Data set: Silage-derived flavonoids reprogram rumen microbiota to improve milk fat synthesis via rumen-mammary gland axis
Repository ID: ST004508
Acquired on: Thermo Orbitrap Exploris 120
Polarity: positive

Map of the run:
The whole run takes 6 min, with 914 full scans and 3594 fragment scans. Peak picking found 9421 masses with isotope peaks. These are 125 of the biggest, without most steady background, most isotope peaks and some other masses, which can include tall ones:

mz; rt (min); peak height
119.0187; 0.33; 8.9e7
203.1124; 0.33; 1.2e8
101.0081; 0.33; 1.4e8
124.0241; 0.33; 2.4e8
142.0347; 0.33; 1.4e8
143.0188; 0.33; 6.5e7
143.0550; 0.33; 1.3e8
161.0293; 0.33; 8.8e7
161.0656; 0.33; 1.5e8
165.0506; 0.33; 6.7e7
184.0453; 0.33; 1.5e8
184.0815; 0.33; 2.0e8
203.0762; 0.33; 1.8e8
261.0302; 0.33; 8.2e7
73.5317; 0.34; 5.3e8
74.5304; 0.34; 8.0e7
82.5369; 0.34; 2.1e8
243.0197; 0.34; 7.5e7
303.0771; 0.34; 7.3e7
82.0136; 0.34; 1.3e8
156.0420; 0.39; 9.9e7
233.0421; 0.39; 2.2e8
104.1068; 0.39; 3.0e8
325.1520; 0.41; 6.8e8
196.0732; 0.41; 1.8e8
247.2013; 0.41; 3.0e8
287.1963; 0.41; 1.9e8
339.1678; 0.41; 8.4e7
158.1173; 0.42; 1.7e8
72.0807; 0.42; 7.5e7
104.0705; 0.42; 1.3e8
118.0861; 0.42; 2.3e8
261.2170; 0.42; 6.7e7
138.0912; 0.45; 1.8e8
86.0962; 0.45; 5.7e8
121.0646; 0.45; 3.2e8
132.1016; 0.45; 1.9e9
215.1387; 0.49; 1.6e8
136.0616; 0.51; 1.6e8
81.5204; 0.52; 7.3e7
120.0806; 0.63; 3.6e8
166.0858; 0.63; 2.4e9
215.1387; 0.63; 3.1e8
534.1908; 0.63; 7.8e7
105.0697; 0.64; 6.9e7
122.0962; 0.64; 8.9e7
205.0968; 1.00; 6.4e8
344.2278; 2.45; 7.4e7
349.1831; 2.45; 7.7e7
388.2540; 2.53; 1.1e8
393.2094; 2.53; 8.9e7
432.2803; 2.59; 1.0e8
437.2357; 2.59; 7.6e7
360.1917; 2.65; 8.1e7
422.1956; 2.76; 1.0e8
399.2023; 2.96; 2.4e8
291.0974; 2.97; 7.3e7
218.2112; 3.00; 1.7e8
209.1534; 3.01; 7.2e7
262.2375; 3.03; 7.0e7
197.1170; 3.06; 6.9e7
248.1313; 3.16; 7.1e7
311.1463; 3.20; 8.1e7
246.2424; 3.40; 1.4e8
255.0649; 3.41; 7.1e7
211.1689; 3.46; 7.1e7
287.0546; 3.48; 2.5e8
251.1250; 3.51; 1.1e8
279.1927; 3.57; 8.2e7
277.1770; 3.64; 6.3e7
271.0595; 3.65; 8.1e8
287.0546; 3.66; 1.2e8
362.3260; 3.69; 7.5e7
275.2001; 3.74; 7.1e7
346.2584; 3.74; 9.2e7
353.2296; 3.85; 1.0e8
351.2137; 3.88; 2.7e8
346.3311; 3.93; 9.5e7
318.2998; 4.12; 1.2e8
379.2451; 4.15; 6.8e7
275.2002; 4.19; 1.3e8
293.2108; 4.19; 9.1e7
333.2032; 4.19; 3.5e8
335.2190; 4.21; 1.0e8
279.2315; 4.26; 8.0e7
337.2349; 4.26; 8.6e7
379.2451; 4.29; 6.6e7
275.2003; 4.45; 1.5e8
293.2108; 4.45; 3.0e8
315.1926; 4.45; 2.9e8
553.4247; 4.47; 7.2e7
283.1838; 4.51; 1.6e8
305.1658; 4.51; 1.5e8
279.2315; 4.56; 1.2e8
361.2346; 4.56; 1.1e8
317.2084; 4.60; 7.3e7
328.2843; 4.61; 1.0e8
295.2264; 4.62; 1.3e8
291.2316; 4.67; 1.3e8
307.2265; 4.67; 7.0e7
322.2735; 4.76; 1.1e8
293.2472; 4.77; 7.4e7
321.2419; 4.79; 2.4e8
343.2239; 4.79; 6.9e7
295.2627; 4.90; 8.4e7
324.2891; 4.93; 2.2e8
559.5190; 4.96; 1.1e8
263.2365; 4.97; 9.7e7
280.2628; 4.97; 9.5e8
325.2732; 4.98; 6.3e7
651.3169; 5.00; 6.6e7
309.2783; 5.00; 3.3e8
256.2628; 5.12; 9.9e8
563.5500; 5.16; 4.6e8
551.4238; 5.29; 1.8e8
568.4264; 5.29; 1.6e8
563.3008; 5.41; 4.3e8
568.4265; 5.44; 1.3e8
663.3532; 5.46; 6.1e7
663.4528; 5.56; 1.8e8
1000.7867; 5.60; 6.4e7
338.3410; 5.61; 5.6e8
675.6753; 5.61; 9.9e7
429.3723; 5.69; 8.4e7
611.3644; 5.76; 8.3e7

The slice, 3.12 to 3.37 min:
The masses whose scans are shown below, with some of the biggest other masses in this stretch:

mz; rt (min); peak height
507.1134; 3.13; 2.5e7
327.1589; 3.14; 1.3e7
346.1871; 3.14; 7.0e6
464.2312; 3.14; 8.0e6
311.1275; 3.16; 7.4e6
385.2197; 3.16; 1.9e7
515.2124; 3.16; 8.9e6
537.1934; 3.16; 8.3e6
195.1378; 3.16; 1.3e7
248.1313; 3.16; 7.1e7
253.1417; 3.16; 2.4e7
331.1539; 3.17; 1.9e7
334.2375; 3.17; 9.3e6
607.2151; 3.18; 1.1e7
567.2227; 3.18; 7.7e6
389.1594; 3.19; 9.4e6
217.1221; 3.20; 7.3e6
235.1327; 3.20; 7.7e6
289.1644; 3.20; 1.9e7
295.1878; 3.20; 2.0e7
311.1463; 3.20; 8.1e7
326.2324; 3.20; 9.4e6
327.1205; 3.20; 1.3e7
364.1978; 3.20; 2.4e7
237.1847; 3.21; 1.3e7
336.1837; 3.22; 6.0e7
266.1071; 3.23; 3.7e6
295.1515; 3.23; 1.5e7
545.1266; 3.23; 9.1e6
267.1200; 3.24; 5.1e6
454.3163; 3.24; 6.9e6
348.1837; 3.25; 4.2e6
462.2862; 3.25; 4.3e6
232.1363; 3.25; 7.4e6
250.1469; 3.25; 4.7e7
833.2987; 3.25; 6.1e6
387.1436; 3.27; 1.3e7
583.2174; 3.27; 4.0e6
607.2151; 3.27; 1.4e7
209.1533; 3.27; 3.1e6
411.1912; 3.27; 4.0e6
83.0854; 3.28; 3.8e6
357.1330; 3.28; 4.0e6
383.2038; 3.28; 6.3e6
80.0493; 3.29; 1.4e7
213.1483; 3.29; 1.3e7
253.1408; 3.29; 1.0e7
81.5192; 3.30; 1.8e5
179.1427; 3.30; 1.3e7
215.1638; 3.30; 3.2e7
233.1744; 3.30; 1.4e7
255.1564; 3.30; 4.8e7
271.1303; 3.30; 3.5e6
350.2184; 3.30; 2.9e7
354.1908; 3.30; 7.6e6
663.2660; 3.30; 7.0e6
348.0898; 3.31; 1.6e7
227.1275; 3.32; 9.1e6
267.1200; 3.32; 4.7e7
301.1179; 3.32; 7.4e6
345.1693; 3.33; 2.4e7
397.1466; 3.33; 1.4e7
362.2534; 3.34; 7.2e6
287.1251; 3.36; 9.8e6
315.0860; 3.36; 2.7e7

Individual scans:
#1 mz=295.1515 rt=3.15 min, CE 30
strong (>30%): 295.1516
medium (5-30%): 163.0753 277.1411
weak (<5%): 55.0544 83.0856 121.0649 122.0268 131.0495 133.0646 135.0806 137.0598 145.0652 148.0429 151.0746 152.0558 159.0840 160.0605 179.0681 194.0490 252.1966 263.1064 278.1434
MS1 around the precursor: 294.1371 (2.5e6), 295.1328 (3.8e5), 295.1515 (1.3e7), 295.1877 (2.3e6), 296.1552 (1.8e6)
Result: Ion formula probably C14H24NaO5+. Another ion of the same compound would help confirm this. (p = 0.77).
Fragment ions:
55.0544 C4H7+
83.0856 C6H11+
121.0649 C8H9O+
131.0495 C9H7O+
133.0646 C9H9O+
135.0806 C9H11O+
137.0598 C8H9O2+
145.0652 C10H9O+
151.0746 C9H11O2+
179.0681 C8H12NaO3+
277.1411 C14H22NaO4+
295.1516 C14H24NaO5+ (precursor)

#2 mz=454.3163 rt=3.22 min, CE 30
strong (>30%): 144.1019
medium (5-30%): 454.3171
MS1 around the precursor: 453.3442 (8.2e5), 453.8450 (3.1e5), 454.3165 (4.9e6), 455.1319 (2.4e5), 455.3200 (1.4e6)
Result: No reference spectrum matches. Formula candidates: C25H44NO6+ 0.74. Fragments with one fitting formula: 144.1019 C7H14NO2+.

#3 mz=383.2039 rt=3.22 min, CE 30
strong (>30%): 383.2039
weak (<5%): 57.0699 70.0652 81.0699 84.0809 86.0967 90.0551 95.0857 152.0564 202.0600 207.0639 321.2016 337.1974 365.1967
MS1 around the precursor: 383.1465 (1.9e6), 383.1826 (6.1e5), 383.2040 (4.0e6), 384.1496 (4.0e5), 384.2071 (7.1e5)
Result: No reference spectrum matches. Formula: undetermined. Fragments with one fitting formula: 95.0857 C7H11+, 90.0551 C3H8NO2+, 86.0967 C5H12N+, 84.0809 C5H10N+, 81.0699 C6H9+, 70.0652 C4H8N+, 57.0699 C4H9+.

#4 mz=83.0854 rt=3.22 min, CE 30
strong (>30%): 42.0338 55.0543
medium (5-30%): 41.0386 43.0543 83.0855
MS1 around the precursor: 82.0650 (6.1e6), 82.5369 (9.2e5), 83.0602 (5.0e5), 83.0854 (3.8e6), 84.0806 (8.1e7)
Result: Ion formula C6H11+; adduct and structure open. Some main peaks are unassigned, so the spectrum may be mixed.

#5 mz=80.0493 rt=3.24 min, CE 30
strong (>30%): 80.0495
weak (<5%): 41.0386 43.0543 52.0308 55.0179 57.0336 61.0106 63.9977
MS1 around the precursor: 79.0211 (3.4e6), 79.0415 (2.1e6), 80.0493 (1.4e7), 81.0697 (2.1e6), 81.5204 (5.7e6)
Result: Ion formula probably C5H6N+.

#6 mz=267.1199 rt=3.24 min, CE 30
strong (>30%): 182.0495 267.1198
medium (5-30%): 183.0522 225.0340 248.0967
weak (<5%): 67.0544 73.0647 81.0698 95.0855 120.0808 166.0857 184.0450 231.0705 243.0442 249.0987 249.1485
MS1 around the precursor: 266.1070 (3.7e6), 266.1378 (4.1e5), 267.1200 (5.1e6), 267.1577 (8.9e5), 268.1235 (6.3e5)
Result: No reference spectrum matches. Formula: undetermined. Fragments with one fitting formula: 120.0808 C8H10N+, 95.0855 C7H11+, 81.0698 C6H9+.

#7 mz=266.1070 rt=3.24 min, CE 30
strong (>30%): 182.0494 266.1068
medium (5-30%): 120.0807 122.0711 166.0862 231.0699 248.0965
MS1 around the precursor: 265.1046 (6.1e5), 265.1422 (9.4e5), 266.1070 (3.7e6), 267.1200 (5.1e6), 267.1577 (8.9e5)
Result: Likely CSc1nc(NCC=C(C)CO)c2[nH]cnc2n1 (C11H15N5OS, [M+H]+). (p = 0.77).
Fragment ions:
120.0807 C8H10N+
122.0711 C6H8N3+
182.0494 C6H8N5S+ (*Nc1nc(SC)nc2nc[nH]c12)
231.0699 C11H11N4S+
248.0965 C11H14N5S+
266.1068 C11H16N5OS+ (precursor)
Structure candidates for C11H15N5OS [M+H]+, most likely first:
CSc1nc(NCC=C(C)CO)c2[nH]cnc2n1 (77%)
none of these (23%)

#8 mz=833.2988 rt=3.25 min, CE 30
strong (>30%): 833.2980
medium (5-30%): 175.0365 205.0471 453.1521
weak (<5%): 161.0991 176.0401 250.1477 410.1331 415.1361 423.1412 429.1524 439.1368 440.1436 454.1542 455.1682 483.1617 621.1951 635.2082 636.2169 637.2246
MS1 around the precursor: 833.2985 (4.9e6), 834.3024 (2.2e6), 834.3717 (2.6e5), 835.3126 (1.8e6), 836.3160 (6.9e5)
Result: C42H50NaO16+; most likely C42H50O16 as [M+Na]+. No structure assigned. (p = 0.79).
Fragment ions:
175.0365 C8H8NaO3+
205.0471 C9H10NaO4+
415.1361 C20H24NaO8+
423.1412 C22H24NaO7+
429.1524 C21H26NaO8+
439.1368 C22H24NaO8+
453.1521 C23H26NaO8+
455.1682 C23H28NaO8+
483.1617 C24H28NaO9+
635.2082 C32H36NaO12+
636.2169 C32H37NaO12+•
637.2246 C32H38NaO12+
833.2980 C42H50NaO16+ (precursor)
Structure candidates for C42H50O16 [M+Na]+, most likely first:
COc1cc(C(O)C(CO)Oc2c(OC)cc(C3OCC4C(c5cc(OC)c(OC(CO)C(O)c6ccc(O)c(OC)c6)c(OC)c5)OCC34)cc2OC)ccc1O (22%)
COc1cc(C(O)C(CO)Oc2ccc(C(O)C(CO)Oc3c(OC)cc(C4OCC5C(c6cc(OC)c(O)c(OC)c6)OCC45)cc3OC)cc2OC)ccc1O (6%)
COc1cc(C(O)C(CO)Oc2c(OC)cc(C(O)C(CO)Oc3c(OC)cc(C4Oc5c(OC)cc(C=CCO)cc5C4CO)cc3OC)cc2OC)ccc1O (5%)
COc1cc(C(O)C(CO)Oc2c(OC)cc(C3OCC4C(c5cc(OC)c(OC(CO)C(O)c6cccc(O)c6OC)c(OC)c5)OCC34)cc2OC)ccc1O (4%)
none of these (63%)

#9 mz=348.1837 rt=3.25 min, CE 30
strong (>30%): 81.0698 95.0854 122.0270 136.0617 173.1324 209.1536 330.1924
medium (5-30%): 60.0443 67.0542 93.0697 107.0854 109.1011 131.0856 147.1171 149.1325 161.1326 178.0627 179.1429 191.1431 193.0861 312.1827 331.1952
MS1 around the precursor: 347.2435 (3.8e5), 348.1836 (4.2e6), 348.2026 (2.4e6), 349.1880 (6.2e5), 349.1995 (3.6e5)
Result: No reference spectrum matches. Formula: undetermined. Fragments with one fitting formula: 173.1324 C13H17+, 161.1326 C12H17+, 149.1325 C11H17+, 147.1171 C11H15+, 136.0617 C5H6N5+, 131.0856 C10H11+, 109.1011 C8H13+, 107.0854 C8H11+, 95.0854 C7H11+, 93.0697 C7H9+, 81.0698 C6H9+, 67.0542 C5H7+, 60.0443 C2H6NO+.

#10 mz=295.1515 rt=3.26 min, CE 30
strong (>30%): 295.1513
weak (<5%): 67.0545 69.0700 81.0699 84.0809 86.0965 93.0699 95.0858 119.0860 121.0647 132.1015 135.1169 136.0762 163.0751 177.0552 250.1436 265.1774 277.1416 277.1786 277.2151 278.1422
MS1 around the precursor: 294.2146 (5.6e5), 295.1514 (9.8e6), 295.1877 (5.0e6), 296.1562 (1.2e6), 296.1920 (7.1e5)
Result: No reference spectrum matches. Formula: undetermined. Precursor loses H2O to 277.1416. Fragments with one fitting formula: 135.1169 C10H15+, 132.1015 C6H14NO2+, 119.0860 C9H11+, 95.0858 C7H11+, 93.0699 C7H9+, 86.0965 C5H12N+, 84.0809 C5H10N+, 81.0699 C6H9+, 69.0700 C5H9+, 67.0545 C5H7+.

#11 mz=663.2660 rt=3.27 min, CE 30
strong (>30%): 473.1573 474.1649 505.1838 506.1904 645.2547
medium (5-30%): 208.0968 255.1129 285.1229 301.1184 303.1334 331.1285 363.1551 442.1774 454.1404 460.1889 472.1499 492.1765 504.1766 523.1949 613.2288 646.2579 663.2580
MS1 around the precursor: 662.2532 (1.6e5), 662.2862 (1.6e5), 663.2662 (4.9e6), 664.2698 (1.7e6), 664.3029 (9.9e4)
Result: Ion formula probably C34H39N4O10+. (p = 0.50).
Fragment ions:
208.0968 C11H14NO3+
255.1129 C15H15N2O2+
285.1229 C16H17N2O3+
301.1184 C16H17N2O4+
303.1334 C16H19N2O4+
331.1285 C17H19N2O5+
363.1551 C18H23N2O6+
454.1404 C26H20N3O5+
460.1889 C31H26NO3+
472.1499 C26H22N3O6+
473.1573 C26H23N3O6+•
474.1649 C26H24N3O6+
492.1765 C26H26N3O7+
504.1766 C27H26N3O7+
506.1904 C27H28N3O7+
613.2288 C33H33N4O8+
645.2547 C34H37N4O9+
663.2580 C34H39N4O10+ (precursor)

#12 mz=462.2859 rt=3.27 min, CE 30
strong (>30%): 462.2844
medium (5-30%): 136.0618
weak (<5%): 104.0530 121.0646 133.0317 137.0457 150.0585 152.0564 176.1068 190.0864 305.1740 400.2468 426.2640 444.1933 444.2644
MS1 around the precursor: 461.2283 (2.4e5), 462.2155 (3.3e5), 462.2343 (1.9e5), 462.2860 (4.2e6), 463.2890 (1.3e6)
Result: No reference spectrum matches. Formula: undetermined. Fragments with one fitting formula: 137.0457 C5H5N4O+, 136.0618 C5H6N5+, 121.0646 C8H9O+.

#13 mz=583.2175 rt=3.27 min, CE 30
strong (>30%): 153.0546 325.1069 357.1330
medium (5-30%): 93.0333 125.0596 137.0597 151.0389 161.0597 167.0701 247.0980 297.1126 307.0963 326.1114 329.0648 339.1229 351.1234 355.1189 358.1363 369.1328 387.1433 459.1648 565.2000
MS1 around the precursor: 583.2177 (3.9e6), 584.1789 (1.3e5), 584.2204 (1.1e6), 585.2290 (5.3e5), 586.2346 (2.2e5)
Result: Ion formula probably C31H35O11+. (p = 0.81).
Fragment ions:
93.0333 C6H5O+
125.0596 C7H9O2+
137.0597 C8H9O2+
151.0389 C8H7O3+
153.0546 C8H9O3+
161.0597 C10H9O2+
167.0701 C9H11O3+
297.1126 C18H17O4+
307.0963 C19H15O4+
325.1069 C19H17O5+
329.0648 C17H13O7+
339.1229 C20H19O5+
351.1234 C21H19O5+
357.1330 C20H21O6+
369.1328 C21H21O6+
387.1433 C21H23O7+
459.1648 C24H27O9+

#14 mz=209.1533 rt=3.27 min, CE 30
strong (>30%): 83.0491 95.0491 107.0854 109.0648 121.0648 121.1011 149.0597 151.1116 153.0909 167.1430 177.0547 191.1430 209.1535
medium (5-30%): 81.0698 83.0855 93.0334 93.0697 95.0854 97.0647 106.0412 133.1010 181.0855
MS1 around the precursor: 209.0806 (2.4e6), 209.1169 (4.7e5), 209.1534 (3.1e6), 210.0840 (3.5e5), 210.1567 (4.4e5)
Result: C13H21O2+; most likely C13H20O2 as [M+H]+. No structure assigned. (p = 0.84).
Fragment ions:
81.0698 C6H9+
83.0491 C5H7O+
83.0855 C6H11+
93.0334 C6H5O+
93.0697 C7H9+
95.0491 C6H7O+
95.0854 C7H11+
97.0647 C6H9O+
106.0412 C7H6O+•
107.0854 C8H11+
109.0648 C7H9O+
121.0648 C8H9O+
121.1011 C9H13+
133.1010 C10H13+
151.1116 C10H15O+
153.0909 C9H13O2+
167.1430 C11H19O+
191.1430 C13H19O+
209.1535 C13H21O2+ (precursor)
Structure candidates for C13H20O2 [M+H]+, most likely first:
CC(=O)C=CC12OC1(C)CCCC2(C)C (11%)
none of these (89%)

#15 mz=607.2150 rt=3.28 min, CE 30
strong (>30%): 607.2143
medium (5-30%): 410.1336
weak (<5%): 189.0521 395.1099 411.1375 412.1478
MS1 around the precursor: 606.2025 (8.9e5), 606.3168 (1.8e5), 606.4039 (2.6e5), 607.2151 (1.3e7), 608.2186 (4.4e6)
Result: C31H36NaO11+; most likely C31H36O11 as [M+Na]+. No structure assigned. (p = 0.95).
Fragment ions:
189.0521 C9H10NaO3+
395.1099 C20H20NaO7+
410.1336 C21H23NaO7+•
607.2143 C31H36NaO11+ (precursor)
Structure candidates for C31H36O11 [M+Na]+, most likely first:
buddlenol B, COc1cc(C(O)C(CO)Oc2c(OC)cc(C3Oc4c(OC)cc(C=CCO)cc4C3CO)cc2OC)ccc1O (25%)
Hedyotol C, COc1cc(C(O)C(CO)Oc2c(OC)cc(C3OCC4C(c5ccc(O)c(OC)c5)OCC34)cc2OC)ccc1O (23%)
none of these (52%)

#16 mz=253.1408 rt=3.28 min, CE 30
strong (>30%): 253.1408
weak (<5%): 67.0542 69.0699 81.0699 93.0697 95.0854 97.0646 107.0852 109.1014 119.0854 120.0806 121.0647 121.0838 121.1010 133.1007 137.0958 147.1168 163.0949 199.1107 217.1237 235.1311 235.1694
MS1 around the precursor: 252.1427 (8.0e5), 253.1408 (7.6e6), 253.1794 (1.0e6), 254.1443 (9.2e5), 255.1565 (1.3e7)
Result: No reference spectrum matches. Formula: undetermined. Precursor loses H2O to 235.1311. Fragments with one fitting formula: 120.0806 C8H10N+, 109.1014 C8H13+, 97.0646 C6H9O+, 95.0854 C7H11+, 81.0699 C6H9+, 69.0699 C5H9+, 67.0542 C5H7+.

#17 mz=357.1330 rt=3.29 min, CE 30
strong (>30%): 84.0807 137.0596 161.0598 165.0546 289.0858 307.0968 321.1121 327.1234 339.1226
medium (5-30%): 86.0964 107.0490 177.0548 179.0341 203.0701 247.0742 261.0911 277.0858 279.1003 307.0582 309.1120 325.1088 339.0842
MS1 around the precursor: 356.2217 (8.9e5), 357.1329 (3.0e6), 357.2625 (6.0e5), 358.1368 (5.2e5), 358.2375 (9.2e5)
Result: Elutes with scan 13, which has this ion among its fragments, so it may be a piece broken off in the ion source. Without that clue: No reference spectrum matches. Formula: undetermined. Precursor loses H2O to 339.1226, CH2O to 327.1234, 2 H2O to 321.1121. Fragments with one fitting formula: 137.0596 C8H9O2+, 107.0490 C7H7O+, 86.0964 C5H12N+, 84.0807 C5H10N+.

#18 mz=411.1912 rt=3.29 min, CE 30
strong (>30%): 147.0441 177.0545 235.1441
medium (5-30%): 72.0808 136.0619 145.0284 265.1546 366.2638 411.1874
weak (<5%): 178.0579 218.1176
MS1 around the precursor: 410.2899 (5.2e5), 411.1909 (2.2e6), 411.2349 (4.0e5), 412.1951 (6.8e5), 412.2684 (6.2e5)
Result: [M+H]+ of C23H26N2O5; best candidate, uncertain: COc1cc(C=CC(=O)NCCCCNC(=O)C=Cc2ccc(O)cc2)ccc1O. (p = 0.70).
Fragment ions:
72.0808 C4H10N+
145.0284 C9H5O2+
147.0441 C9H7O2+
177.0545 C10H9O3+
218.1176 C13H16NO2+
235.1441 C13H19N2O2+
265.1546 C14H21N2O3+
411.1874 C23H27N2O5+ (precursor)
Structure candidates for C23H26N2O5 [M+H]+, most likely first:
COc1cc(C=CC(=O)NCCCCNC(=O)C=Cc2ccc(O)cc2)ccc1O (70%)
Coumaroyl feruloylputrescine, COc1cc(C=CC(=O)N(CCCCN)C(=O)C=Cc2ccc(O)cc2)ccc1O (4%)
none of these (26%)

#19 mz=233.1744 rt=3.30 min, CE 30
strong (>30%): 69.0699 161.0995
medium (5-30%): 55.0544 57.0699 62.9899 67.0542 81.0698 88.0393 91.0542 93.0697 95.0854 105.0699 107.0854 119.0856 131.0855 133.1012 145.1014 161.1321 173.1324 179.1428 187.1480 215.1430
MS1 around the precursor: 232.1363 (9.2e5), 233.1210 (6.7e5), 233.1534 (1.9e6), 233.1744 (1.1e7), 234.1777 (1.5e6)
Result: Ion formula C12H25O4+; adduct and structure open. Another ion of the same compound would help confirm this. (p = 0.98).
Fragment ions:
55.0544 C4H7+
57.0699 C4H9+
67.0542 C5H7+
69.0699 C5H9+
81.0698 C6H9+
91.0542 C7H7+
93.0697 C7H9+
95.0854 C7H11+
105.0699 C8H9+
107.0854 C8H11+
119.0856 C9H11+
131.0855 C10H11+
133.1012 C10H13+
145.1014 C11H13+
161.1321 C12H17+
179.1428 C12H19O+

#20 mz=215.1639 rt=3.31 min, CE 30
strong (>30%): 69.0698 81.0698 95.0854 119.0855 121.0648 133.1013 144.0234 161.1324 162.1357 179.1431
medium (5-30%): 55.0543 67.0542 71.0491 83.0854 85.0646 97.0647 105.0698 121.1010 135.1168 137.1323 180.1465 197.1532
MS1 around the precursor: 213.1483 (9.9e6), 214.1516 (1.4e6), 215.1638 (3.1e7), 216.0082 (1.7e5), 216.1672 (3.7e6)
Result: C12H23O3+; most likely C12H22O3 as [M+H]+. No structure assigned. (p = 0.83).
Fragment ions:
55.0543 C4H7+
67.0542 C5H7+
69.0698 C5H9+
71.0491 C4H7O+
81.0698 C6H9+
83.0854 C6H11+
85.0646 C5H9O+
95.0854 C7H11+
97.0647 C6H9O+
105.0698 C8H9+
119.0855 C9H11+
121.1010 C9H13+
133.1013 C10H13+
135.1168 C10H15+
137.1323 C10H17+
161.1324 C12H17+
179.1431 C12H19O+
197.1532 C12H21O2+

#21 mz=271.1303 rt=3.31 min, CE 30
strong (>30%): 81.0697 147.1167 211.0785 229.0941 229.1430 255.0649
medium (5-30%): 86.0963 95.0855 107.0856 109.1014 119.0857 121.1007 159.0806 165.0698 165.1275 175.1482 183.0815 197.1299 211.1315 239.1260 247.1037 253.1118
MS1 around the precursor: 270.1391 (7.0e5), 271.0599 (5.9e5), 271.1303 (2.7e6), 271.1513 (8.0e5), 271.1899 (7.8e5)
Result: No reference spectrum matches. Formula: undetermined. Fragments with one fitting formula: 165.1275 C11H17O+, 147.1167 C11H15+, 121.1007 C9H13+, 119.0857 C9H11+, 109.1014 C8H13+, 107.0856 C8H11+, 95.0855 C7H11+, 86.0963 C5H12N+, 81.0697 C6H9+. The spectrum may be mixed.

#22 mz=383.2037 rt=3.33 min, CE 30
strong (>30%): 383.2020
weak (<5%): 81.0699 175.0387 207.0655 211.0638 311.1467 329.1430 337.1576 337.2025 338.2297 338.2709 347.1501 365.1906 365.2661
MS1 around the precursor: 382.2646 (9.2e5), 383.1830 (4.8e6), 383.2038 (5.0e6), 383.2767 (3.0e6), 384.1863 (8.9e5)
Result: Ion formula probably C18H32NaO7+. This scan alone may not settle the call. The spectrum may be mixed.

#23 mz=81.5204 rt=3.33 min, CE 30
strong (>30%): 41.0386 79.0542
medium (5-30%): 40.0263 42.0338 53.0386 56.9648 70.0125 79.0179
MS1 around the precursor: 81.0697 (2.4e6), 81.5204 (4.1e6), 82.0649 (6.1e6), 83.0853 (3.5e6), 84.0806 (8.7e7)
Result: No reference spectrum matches. Formula: undetermined. The spectrum may be mixed.

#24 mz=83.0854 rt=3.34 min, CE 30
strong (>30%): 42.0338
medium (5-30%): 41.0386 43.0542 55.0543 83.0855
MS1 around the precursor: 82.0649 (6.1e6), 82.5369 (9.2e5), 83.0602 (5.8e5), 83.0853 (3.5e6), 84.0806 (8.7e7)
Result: Ion formula C6H11+; adduct and structure open. Some main peaks are unassigned, so the spectrum may be mixed.

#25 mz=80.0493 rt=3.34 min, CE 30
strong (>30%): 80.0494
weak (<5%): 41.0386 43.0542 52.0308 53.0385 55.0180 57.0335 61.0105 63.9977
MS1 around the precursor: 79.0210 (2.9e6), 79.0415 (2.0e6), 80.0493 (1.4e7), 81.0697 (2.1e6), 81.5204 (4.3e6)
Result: Ion formula probably C5H6N+.

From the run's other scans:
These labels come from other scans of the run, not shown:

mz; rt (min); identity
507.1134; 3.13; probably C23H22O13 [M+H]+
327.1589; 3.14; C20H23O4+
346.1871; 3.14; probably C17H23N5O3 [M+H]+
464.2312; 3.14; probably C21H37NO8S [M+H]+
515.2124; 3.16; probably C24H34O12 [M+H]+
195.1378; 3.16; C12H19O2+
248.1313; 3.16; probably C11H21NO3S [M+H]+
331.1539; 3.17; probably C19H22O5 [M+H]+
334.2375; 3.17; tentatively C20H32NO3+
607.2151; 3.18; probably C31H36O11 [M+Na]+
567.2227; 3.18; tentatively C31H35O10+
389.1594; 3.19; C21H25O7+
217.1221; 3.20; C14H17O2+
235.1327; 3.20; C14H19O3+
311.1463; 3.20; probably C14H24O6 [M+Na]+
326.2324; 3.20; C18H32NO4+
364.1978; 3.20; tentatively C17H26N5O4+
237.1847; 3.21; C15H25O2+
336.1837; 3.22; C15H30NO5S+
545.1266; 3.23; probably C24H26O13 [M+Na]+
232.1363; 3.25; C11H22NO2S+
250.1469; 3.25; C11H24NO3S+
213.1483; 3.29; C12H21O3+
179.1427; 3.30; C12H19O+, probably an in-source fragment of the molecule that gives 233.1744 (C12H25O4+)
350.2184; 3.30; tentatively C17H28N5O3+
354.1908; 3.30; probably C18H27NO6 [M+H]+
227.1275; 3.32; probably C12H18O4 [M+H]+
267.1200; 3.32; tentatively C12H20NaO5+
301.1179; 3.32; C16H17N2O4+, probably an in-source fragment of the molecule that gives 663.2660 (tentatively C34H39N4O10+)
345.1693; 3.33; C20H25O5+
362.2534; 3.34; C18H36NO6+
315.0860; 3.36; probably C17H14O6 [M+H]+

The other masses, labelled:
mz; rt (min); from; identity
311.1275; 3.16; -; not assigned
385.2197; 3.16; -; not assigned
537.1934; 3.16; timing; probably [M+Na]+ of the molecule that gives 515.2124 (C24H34O12)
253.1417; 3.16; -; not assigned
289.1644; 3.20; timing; probably [M+H]+ of the molecule that gives 311.1463 (C14H24O6)
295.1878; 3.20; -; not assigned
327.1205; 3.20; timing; probably [M+K]+ of the molecule that gives 311.1463 (C14H24O6)
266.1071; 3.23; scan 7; likely CSc1nc(NCC=C(C)CO)c2[nH]cnc2n1, C11H15N5OS [M+H]+
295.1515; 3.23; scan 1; tentatively C14H24NaO5+
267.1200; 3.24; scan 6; not assigned
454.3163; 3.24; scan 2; not assigned
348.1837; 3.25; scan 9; not assigned
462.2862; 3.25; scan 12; not assigned
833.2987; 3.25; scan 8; probably C42H50O16 [M+Na]+
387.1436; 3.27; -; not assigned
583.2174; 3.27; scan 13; tentatively C31H35O11+
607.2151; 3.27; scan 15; probably C31H36O11 [M+Na]+
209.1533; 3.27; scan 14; probably C13H20O2 [M+H]+
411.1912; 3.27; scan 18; tentatively COc1cc(C=CC(=O)NCCCCNC(=O)C=Cc2ccc(O)cc2)ccc1O, C23H26N2O5 [M+H]+
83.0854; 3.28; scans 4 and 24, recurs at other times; probably C6H11+ (the spectrum may be mixed) (perhaps background, or a peak's tail)
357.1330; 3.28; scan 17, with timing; probably an in-source fragment of the molecule that gives 583.2174 (tentatively C31H35O11+)
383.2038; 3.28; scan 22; tentatively C18H32NaO7+ (the spectrum may be mixed)
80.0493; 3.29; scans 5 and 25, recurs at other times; tentatively C5H6N+ (perhaps background, or a peak's tail)
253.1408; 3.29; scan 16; not assigned
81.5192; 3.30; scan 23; not assigned
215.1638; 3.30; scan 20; probably C12H22O3 [M+H]+
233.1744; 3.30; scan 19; probably C12H25O4+
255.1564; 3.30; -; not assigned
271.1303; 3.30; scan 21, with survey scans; probably an isotope peak of 269.1356
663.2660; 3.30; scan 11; tentatively C34H39N4O10+
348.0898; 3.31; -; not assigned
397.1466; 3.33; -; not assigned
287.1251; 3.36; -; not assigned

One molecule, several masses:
- At 3.16 min, 2 masses probably come from one molecule, C24H34O12: 515.2124 [M+H]+ and 537.1934 [M+Na]+.
- At 3.20 min, 3 masses probably come from one molecule, C14H24O6: 311.1463 [M+Na]+, 289.1644 [M+H]+ and 327.1205 [M+K]+.